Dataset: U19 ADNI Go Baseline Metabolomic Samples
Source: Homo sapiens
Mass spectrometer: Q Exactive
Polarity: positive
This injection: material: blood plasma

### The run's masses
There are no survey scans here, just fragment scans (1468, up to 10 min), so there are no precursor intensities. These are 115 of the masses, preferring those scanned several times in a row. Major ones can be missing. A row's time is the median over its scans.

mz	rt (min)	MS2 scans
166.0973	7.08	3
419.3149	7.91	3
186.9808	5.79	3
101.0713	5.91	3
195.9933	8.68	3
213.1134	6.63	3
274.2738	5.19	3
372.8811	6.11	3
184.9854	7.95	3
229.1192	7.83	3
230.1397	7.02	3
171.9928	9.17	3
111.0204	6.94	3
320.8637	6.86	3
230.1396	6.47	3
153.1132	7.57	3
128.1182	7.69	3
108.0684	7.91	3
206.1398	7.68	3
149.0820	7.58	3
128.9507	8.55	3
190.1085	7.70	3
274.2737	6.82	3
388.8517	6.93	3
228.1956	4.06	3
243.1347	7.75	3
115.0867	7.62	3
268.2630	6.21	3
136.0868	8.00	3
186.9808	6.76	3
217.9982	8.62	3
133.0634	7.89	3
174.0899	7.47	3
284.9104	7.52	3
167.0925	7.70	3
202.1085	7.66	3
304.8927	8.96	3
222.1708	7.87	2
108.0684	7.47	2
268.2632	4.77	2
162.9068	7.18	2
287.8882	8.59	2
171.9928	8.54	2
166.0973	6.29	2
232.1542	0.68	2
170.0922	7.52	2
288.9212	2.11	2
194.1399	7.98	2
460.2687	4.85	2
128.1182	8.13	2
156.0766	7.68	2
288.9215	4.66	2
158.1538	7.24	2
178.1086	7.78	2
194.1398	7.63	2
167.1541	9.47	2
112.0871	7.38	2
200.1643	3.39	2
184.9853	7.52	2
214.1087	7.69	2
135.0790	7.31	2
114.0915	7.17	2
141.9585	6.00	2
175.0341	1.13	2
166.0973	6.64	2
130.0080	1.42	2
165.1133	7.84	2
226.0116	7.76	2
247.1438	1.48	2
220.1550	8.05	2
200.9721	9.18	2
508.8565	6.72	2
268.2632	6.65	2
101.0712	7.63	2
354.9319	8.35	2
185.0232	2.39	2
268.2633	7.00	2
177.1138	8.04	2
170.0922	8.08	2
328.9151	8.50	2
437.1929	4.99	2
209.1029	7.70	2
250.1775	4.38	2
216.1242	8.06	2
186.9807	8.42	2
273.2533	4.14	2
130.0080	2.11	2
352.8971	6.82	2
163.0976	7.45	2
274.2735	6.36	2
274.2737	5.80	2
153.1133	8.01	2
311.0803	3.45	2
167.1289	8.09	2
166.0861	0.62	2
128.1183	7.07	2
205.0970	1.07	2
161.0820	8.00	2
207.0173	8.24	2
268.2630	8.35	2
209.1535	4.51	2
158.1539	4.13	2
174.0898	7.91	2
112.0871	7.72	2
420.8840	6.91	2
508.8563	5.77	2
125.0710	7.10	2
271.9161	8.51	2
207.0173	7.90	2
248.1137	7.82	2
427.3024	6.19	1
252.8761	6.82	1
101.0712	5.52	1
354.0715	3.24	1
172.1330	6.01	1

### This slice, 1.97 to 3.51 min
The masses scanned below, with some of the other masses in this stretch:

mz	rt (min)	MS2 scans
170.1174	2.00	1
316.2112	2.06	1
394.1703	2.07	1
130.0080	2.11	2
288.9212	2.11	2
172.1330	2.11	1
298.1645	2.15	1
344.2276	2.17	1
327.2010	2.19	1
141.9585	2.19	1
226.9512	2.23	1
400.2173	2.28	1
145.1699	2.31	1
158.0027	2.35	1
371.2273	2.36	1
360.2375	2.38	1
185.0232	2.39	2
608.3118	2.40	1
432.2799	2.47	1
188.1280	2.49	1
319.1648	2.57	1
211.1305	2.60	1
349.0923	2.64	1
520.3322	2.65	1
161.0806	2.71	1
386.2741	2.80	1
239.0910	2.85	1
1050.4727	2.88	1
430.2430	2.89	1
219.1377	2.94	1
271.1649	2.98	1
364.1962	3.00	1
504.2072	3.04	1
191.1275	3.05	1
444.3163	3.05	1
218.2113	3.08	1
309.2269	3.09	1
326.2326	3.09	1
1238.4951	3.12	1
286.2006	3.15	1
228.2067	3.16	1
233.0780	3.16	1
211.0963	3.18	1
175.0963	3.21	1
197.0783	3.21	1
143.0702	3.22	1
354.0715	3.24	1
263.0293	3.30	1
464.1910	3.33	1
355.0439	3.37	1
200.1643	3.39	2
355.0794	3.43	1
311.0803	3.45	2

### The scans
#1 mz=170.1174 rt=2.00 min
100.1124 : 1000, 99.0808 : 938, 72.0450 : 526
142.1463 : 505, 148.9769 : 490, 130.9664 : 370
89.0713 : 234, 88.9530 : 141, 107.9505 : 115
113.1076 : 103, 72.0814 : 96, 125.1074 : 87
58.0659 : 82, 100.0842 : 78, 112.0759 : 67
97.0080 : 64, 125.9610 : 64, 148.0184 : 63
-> Likely formula C9H15NO2 ([M+H]+, ion C9H16NO2+). Confidence 0.93.
Annotated peaks:
- 112.0759 C6H10NO+ (C3H6O lost)
- 100.1124 C6H14N+ (C3H2O2 lost)
- 99.0808 C6H11O+ (C3H5NO lost)
- 72.0814 C4H10N+ (C5H6O2 lost)
- 72.0450 C3H6NO+ (C6H10O lost)
- 58.0659 C3H8N+
Chance of each structure for C9H15NO2 [M+H]+:
- Diacetone acrylamide, C=CC(=O)NC(C)(C)CC(C)=O: 0.24
- N-prop-2-enoylhexanamide, C=CC(=O)NC(=O)CCCCC: 0.05
- other: 0.71

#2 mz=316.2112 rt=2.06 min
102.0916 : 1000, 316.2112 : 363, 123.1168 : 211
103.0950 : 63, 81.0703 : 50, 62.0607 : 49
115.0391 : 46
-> Likely formula C16H29NO5 ([M+H]+, ion C16H30NO5+). Confidence 0.92. Class: Fatty Acyls.
Annotated peaks:
- 316.2112 precursor
- 123.1168 C9H15+
- 115.0391 C5H7O3+
- 102.0916 C5H12NO+
- 81.0703 C6H9+
- 62.0607 C2H8NO+
Chance of each structure for C16H29NO5 [M+H]+:
- COC(=O)CCC(=O)OCCN1C(C)(C)CC(O)CC1(C)C: 0.11
- CC1(C)CC(OC(=O)CCCC(=O)O)CC(C)(C)N1CCO (in silico): 0.03
- COC(=O)CCC(=O)OC1CC(C)(C)N(CCO)C(C)(C)C1 (in silico): 0.03
- other: 0.83

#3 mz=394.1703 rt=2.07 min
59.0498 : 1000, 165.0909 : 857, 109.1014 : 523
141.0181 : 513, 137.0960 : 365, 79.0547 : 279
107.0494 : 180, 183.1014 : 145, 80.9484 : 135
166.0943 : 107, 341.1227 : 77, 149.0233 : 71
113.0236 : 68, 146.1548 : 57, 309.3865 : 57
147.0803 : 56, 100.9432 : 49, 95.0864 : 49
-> Likely formula C16H24O10 ([M+NH4]+, ion C16H28NO10+). Confidence 0.97.
Annotated peaks:
- 341.1227 C16H21O8+ (2 H2O + NH3 lost)
- 183.1014 C10H15O3+
- 165.0909 C10H13O2+
- 149.0233 C8H5O3+
- 147.0803 C10H11O+
- 141.0181 C6H5O4+
- 137.0960 C9H13O+
- 113.0236 C5H5O3+
- 109.1014 C8H13+
- 107.0494 C7H7O+
- 95.0864 C7H11+
- 79.0547 C6H7+
- 59.0498 C3H7O+

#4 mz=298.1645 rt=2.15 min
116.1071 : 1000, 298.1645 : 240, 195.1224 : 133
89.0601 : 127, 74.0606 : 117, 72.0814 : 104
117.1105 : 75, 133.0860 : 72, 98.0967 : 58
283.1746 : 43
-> Likely formula C15H23NO5 ([M+H]+, ion C15H24NO5+). Confidence 0.95.
Annotated peaks:
- 298.1645 precursor
- 195.1224 C8H19O5+
- 133.0860 C6H13O3+
- 116.1071 C6H14NO+
- 98.0967 C6H12N+
- 89.0601 C4H9O2+
- 74.0606 C3H8NO+
- 72.0814 C4H10N+
Chance of each structure for C15H23NO5 [M+H]+:
- COc1cc(C=O)cc(OC)c1OCC(O)CNC(C)C (in silico): 0.11
- COC(=O)c1ccc(OCC(O)CNC(C)C)c(OC)c1: 0.03
- other: 0.86

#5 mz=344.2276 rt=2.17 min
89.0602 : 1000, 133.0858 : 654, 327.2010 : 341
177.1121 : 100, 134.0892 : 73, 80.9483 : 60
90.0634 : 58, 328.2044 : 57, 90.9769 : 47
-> C14H30O8, seen as [M+NH4]+; assigned to heptaethylene glycol, OCCOCCOCCOCCOCCOCCOCCO. Confidence 0.95.
Annotated peaks:
- 327.2010 C14H31O8+ (NH3 lost)
- 177.1121 C8H17O4+
- 133.0858 C6H13O3+
- 89.0602 C4H9O2+
Chance of each structure for C14H30O8 [M+NH4]+:
- heptaethylene glycol, OCCOCCOCCOCCOCCOCCOCCO: 0.95
- other: 0.05

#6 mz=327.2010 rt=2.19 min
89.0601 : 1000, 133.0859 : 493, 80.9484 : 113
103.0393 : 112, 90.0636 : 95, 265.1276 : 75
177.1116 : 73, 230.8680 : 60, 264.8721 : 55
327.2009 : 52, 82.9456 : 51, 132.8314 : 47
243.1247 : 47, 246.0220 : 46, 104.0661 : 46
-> Appears at about the same time as scan 5, and together they fit one molecule, C14H30O8, as [M+NH4]+ there and [M+H]+ here. C14H30O8, seen as [M+H]+; assigned to heptaethylene glycol, OCCOCCOCCOCCOCCOCCOCCO. Confidence 0.92. Class: Organooxygen compounds.
Annotated peaks:
- 327.2009 precursor
- 265.1276 C11H21O7+
- 177.1116 C8H17O4+
- 133.0859 C6H13O3+
- 103.0393 C4H7O3+
- 89.0601 C4H9O2+
Chance of each structure for C14H30O8 [M+H]+:
- heptaethylene glycol, OCCOCCOCCOCCOCCOCCOCCO: 0.92
- other: 0.08

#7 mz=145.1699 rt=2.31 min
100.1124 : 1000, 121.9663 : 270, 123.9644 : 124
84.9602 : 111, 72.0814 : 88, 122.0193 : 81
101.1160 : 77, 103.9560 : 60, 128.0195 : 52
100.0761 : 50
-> Likely formula C8H20N2 ([M+H]+, ion C8H21N2+). Confidence 0.92.
Annotated peaks:
- 100.1124 C6H14N+ (C2H7N lost)
- 72.0814 C4H10N+ (C4H11N lost)
Chance of each structure for C8H20N2 [M+H]+:
- N,N'-diethylbutane-1,4-diamine, CCNCCCCNCC: 0.27
- other: 0.73

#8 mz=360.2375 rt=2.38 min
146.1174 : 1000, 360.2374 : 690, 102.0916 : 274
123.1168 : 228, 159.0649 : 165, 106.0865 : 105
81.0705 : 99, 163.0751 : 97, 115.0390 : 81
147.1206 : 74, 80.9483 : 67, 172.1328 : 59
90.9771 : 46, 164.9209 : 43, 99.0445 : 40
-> Likely formula C18H33NO6 ([M+H]+, ion C18H34NO6+). Confidence 0.97.
Annotated peaks:
- 360.2374 precursor
- 172.1328 C9H18NO2+
- 163.0751 C10H11O2+
- 159.0649 C7H11O4+
- 146.1174 C7H16NO2+
- 123.1168 C9H15+
- 115.0390 C5H7O3+
- 106.0865 C4H12NO2+
- 102.0916 C5H12NO+
- 99.0445 C5H7O2+
- 81.0705 C6H9+
Chance of each structure for C18H33NO6 [M+H]+:
- COC(=O)CCC(=O)OC1CC(C)(C)N(OCC(C)(C)O)C(C)(C)C1: 0.04
- CC(C)(O)CON1C(C)(C)CC(OC(=O)CCCC(=O)O)CC1(C)C: 0.03
- CC1(C)CC(O)CC(C)(C)N1CCOCCOC(=O)CCCC(=O)O (in silico): 0.03
- other: 0.90

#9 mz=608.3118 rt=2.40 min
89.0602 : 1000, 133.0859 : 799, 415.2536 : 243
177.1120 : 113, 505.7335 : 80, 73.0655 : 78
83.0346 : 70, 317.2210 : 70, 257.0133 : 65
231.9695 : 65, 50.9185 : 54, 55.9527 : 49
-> Likely formula C24H46O16 ([M+NH4]+, ion C24H50NO16+). Confidence 0.93. Class: Organooxygen compounds.
Annotated peaks:
- 415.2536 C18H39O10+
- 257.0133 C6H9O11+
- 177.1120 C8H17O4+
- 133.0859 C6H13O3+
- 89.0602 C4H9O2+
- 73.0655 C4H9O+
Chance of each structure for C24H46O16 [M+NH4]+:
- O=C(O)C1OC(OCCOCCOCCOCCOCCOCCOCCOCCOCCO)C(O)C(O)C1O (in silico): 0.12
- other: 0.88

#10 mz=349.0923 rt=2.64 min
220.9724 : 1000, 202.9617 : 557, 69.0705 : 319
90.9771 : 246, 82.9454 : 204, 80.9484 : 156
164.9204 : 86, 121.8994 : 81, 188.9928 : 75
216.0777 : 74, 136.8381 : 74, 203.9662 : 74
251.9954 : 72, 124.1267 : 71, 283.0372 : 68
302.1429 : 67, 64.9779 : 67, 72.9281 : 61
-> The ion is C15H19ClN2NaO4+. Another ion of the same compound would help confirm this. Confidence 0.90.
Annotated peaks:
- 220.9724 C7H3ClN2NaO3+
- 188.9928 C5H7ClNaO4+
- 69.0705 C5H9+

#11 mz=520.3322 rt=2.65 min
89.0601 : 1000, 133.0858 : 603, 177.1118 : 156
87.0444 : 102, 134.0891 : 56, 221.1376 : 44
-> Neutral formula C22H46O12 ([M+NH4]+); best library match undecaethylene glycol, SMILES OCCOCCOCCOCCOCCOCCOCCOCCOCCOCCOCCO. A positional isomer or stereoisomer could give the same spectrum.
Annotated peaks:
- 221.1376 C10H21O5+
- 177.1118 C8H17O4+
- 133.0858 C6H13O3+
- 89.0601 C4H9O2+
- 87.0444 C4H7O2+

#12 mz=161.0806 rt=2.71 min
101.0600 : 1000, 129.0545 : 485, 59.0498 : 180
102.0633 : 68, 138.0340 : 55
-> Likely formula C7H12O4 ([M+H]+, ion C7H13O4+). Confidence 1.00.
Annotated peaks:
- 129.0545 C6H9O3+ (CH4O lost)
- 101.0600 C5H9O2+ (C2H4O2 lost)
- 59.0498 C3H7O+
Chance of each structure for C7H12O4 [M+H]+:
- Dimethyl glutarate, COC(=O)CCCC(=O)OC: 0.37
- Methyl hexanedioate, COC(=O)CCCCC(=O)O: 0.04
- dimethyl 2-methylbutanedioate, COC(=O)CC(C)C(=O)OC: 0.03
- other: 0.56

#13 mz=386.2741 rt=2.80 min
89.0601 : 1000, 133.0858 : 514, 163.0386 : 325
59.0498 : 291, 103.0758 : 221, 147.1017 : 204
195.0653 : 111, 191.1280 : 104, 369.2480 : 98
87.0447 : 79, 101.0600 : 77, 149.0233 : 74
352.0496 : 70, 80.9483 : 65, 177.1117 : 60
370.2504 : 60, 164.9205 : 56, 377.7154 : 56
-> Likely formula C17H36O8 ([M+NH4]+, ion C17H40NO8+). Confidence 0.95.
Annotated peaks:
- 369.2480 C17H37O8+ (NH3 lost)
- 191.1280 C9H19O4+
- 177.1117 C8H17O4+
- 147.1017 C7H15O3+
- 133.0858 C6H13O3+
- 103.0758 C5H11O2+
- 101.0600 C5H9O2+
- 89.0601 C4H9O2+
- 87.0447 C4H7O2+
- 59.0498 C3H7O+

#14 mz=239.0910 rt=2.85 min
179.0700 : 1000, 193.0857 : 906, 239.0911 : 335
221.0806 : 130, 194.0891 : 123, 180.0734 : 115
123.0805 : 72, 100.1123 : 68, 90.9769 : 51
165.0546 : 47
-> Likely formula C12H14O5 ([M+H]+, ion C12H15O5+). Confidence 0.97.
Annotated peaks:
- 239.0911 precursor
- 221.0806 C12H13O4+ (H2O lost)
- 193.0857 C11H13O3+ (CH2O2 lost)
- 179.0700 C10H11O3+ (C2H4O2 lost)
- 165.0546 C9H9O3+ (C3H6O2 lost)
- 123.0805 C8H11O+
Chance of each structure for C12H14O5 [M+H]+:
- 3-carboxy-4-methyl-5-propylene-2-furanpropanoic acid, CC=Cc1oc(CCC(=O)O)c(C(=O)O)c1C: 0.20
- 3,4-dimethyl-5-carboxyethyl-2-furanacrylic acid, Cc1c(C=CC(=O)O)oc(CCC(=O)O)c1C: 0.14
- CC1=CC(=O)C(CC(=O)O)(CC(=O)O)C(C)=C1: 0.04
- CC1=CC=C(C)C(CC(=O)O)(CC(=O)O)C1=O: 0.03
- other: 0.59

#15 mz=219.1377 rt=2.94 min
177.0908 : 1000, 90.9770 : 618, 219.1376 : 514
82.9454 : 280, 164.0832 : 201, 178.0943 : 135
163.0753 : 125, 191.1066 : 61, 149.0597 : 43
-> The ion is C14H19O2+. May be an in-source fragment. Confidence 0.95.
Annotated peaks:
- 219.1376 precursor
- 191.1066 C12H15O2+ (C2H4 lost)
- 177.0908 C11H13O2+ (C3H6 lost)
- 164.0832 C10H12O2+•
- 163.0753 C10H11O2+ (C4H8 lost)
- 149.0597 C9H9O2+ (C5H10 lost)

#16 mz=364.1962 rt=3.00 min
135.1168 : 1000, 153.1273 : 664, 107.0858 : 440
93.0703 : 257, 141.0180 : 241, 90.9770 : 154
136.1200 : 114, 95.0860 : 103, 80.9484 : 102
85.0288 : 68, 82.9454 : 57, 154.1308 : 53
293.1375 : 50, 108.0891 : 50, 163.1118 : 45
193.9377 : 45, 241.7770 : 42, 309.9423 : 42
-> Likely formula C16H26O8 ([M+NH4]+, ion C16H30NO8+). Confidence 0.97.
Annotated peaks:
- 163.1118 C11H15O+
- 153.1273 C10H17O+
- 141.0180 C6H5O4+
- 135.1168 C10H15+
- 107.0858 C8H11+
- 95.0860 C7H11+
- 93.0703 C7H9+
- 85.0288 C4H5O2+

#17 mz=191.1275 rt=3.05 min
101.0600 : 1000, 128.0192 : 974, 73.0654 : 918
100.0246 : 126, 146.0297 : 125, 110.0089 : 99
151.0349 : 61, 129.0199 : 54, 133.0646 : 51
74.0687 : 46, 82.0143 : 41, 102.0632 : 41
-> Likely formula C9H18O4 ([M+H]+, ion C9H19O4+). Confidence 0.96.
Annotated peaks:
- 101.0600 C5H9O2+ (C4H10O2 lost)
- 73.0654 C4H9O+
Chance of each structure for C9H18O4 [M+H]+:
- 1-(1-methoxypropan-2-yloxy)propan-2-yl acetate, COCC(C)OCC(C)OC(C)=O: 0.35
- other: 0.65

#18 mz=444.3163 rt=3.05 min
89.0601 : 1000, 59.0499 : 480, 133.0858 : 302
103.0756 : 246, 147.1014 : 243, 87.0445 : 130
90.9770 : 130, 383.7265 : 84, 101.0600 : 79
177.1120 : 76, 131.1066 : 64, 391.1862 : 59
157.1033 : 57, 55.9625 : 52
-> Likely formula C20H42O9 ([M+NH4]+, ion C20H46NO9+). Confidence 0.97. Class: Organooxygen compounds.
Annotated peaks:
- 177.1120 C8H17O4+
- 147.1014 C7H15O3+
- 133.0858 C6H13O3+
- 131.1066 C7H15O2+
- 103.0756 C5H11O2+
- 101.0600 C5H9O2+
- 89.0601 C4H9O2+
- 87.0445 C4H7O2+
- 59.0499 C3H7O+

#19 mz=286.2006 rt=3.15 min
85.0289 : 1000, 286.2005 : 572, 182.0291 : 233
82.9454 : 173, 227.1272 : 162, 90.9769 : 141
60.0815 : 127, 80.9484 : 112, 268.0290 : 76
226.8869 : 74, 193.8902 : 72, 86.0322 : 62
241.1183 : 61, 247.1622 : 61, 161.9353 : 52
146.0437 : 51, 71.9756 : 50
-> [M+H]+ of CAR 8:1, C15H27NO4 (rule-based lipid annotation). The chain is known only by its carbons and double bonds.
Annotated peaks:
- 286.2005 precursor
- 227.1272 C12H19O4+ (C3H9N lost)
- 85.0289 C4H5O2+
- 60.0815 C3H10N+

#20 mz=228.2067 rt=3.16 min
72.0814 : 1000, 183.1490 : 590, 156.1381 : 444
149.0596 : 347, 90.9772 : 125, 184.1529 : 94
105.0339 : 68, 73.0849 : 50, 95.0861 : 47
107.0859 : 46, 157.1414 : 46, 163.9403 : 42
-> The ion is C12H26N3O+. Confidence 0.92.
Annotated peaks:
- 183.1490 C10H19N2O+ (C2H7N lost)
- 156.1381 C9H18NO+ (C3H8N2 lost)
- 107.0859 C8H11+
- 105.0339 C7H5O+
- 95.0861 C7H11+
- 72.0814 C4H10N+

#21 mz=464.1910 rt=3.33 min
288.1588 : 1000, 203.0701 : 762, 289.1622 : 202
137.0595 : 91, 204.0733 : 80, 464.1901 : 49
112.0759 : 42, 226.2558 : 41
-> Likely formula C23H29NO9 ([M+H]+, ion C23H30NO9+). Confidence 0.95. Class: Organooxygen compounds.
Annotated peaks:
- 464.1901 precursor
- 288.1588 C17H22NO3+
- 203.0701 C12H11O3+
- 137.0595 C8H9O2+
- 112.0759 C6H10NO+
Chance of each structure for C23H29NO9 [M+H]+:
- COc1cc(C=CC=CC(=O)N2CCCCC2)ccc1OC1OC(C(=O)O)C(O)C(O)C1O (in silico): 0.20
- other: 0.80

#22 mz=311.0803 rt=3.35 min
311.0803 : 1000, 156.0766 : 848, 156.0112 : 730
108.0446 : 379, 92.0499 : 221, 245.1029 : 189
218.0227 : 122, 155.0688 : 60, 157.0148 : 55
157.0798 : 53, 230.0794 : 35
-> Neutral formula C12H14N4O4S ([M+H]+); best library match Sulfadimethoxine, SMILES c1cc(N)ccc1S(=O)(=O)Nc1cc(OC)nc(OC)n1. The spectrum does not separate it from Sulfadoxine (COc1ncnc(NS(=O)(=O)c2ccc(N)cc2)c1OC).
Annotated peaks:
- 311.0803 precursor
- 245.1029 C12H13N4O2+ (H2O2S lost)
- 218.0227 C6H8N3O4S+ (C6H7N lost)
- 156.0766 C6H10N3O2+
- 156.0112 C6H6NO2S+
- 108.0446 C6H6NO+
- 92.0499 C6H6N+

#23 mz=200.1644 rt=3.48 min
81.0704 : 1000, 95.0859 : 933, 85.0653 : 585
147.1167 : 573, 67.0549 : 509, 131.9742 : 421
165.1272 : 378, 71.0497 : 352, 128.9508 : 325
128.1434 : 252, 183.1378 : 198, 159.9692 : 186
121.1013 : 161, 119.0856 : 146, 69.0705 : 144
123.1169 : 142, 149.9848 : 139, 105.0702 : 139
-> The ion is C11H22NO2+. Confidence 0.96.
Annotated peaks:
- 183.1378 C11H19O2+ (NH3 lost)
- 165.1272 C11H17O+ (H2O + NH3 lost)
- 147.1167 C11H15+ (2 H2O + NH3 lost)
- 123.1169 C9H15+ (C2H7NO2 lost)
- 121.1013 C9H13+
- 119.0856 C9H11+
- 105.0702 C8H9+
- 95.0859 C7H11+
- 85.0653 C5H9O+
- 81.0704 C6H9+
- 71.0497 C4H7O+
- 69.0705 C5H9+
- 67.0549 C5H7+

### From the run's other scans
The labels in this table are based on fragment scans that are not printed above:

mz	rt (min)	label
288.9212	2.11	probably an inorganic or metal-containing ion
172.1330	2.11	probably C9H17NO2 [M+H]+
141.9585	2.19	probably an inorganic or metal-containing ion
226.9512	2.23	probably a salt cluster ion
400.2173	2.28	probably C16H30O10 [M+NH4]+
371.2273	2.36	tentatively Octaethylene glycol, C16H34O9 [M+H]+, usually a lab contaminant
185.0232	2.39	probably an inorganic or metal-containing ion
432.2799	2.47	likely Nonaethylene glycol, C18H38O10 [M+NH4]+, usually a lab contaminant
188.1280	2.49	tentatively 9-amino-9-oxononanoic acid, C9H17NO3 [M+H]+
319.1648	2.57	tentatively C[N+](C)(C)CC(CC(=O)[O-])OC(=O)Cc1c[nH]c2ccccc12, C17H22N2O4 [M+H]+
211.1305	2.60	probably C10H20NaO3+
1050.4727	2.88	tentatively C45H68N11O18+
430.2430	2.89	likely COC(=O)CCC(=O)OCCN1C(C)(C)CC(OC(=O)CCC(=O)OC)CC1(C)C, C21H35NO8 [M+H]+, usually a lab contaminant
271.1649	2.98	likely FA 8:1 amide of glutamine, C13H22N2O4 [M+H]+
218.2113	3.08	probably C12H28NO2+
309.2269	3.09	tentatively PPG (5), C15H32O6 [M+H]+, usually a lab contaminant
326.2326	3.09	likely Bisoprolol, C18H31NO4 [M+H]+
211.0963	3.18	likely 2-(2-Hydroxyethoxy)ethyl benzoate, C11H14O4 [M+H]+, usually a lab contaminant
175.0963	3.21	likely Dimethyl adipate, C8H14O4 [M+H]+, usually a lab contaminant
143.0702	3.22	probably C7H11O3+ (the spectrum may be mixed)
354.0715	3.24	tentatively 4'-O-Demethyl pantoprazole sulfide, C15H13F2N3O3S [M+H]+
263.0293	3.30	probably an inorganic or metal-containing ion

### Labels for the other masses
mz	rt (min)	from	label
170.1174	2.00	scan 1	probably C9H15NO2 [M+H]+
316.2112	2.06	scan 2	probably C16H29NO5 [M+H]+
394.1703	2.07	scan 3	probably C16H24O10 [M+NH4]+
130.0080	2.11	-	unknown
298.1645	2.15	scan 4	probably C15H23NO5 [M+H]+
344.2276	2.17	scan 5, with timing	probably [M+NH4]+ of the molecule that gives 327.2010 (heptaethylene glycol), usually a lab contaminant
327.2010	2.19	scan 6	heptaethylene glycol, C14H30O8 [M+H]+, usually a lab contaminant
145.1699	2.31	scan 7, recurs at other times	probably C8H20N2 [M+H]+ (perhaps background, or a peak's tail)
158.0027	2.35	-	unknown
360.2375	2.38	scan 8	probably C18H33NO6 [M+H]+
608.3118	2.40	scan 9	probably C24H46O16 [M+NH4]+
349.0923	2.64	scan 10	probably C15H19ClN2NaO4+
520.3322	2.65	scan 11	putatively undecaethylene glycol, C22H46O12 [M+NH4]+, usually a lab contaminant
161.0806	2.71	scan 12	probably C7H12O4 [M+H]+
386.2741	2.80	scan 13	probably C17H36O8 [M+NH4]+
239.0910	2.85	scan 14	probably C12H14O5 [M+H]+
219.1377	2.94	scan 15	C14H19O2+
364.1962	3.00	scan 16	probably C16H26O8 [M+NH4]+
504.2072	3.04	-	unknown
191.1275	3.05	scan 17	probably C9H18O4 [M+H]+
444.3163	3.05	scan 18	probably C20H42O9 [M+NH4]+
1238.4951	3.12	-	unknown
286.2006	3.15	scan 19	CAR 8:1, C15H27NO4 [M+H]+
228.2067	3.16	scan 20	C12H26N3O+
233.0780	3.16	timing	probably [M+Na]+ of the molecule that gives 211.0963 (likely 2-(2-Hydroxyethoxy)ethyl benzoate), usually a lab contaminant
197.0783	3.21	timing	probably [M+Na]+ of the molecule that gives 175.0963 (likely Dimethyl adipate), usually a lab contaminant
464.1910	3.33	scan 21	probably C23H29NO9 [M+H]+
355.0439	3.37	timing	probably [M+2Na-H]+ of the molecule that gives 311.0803 (putatively Sulfadimethoxine or an isomer), often an added standard
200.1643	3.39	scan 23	C11H22NO2+
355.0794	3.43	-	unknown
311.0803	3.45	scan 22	putatively Sulfadimethoxine or an isomer, C12H14N4O4S [M+H]+, often an added standard

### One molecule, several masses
- At 2.19 min, 2 masses probably come from one molecule, heptaethylene glycol (C14H30O8), usually a lab contaminant: 327.2010 [M+H]+ and 344.2276 [M+NH4]+.
- At 3.18 min, 2 masses probably come from one molecule, likely 2-(2-Hydroxyethoxy)ethyl benzoate (C11H14O4), usually a lab contaminant: 211.0963 [M+H]+ and 233.0780 [M+Na]+.
- At 3.21 min, 2 masses probably come from one molecule, likely Dimethyl adipate (C8H14O4), usually a lab contaminant: 175.0963 [M+H]+ and 197.0783 [M+Na]+.
- At 3.45 min, 2 masses probably come from one molecule, putatively Sulfadimethoxine or an isomer (C12H14N4O4S), often an added standard: 311.0803 [M+H]+ and 355.0439 [M+2Na-H]+.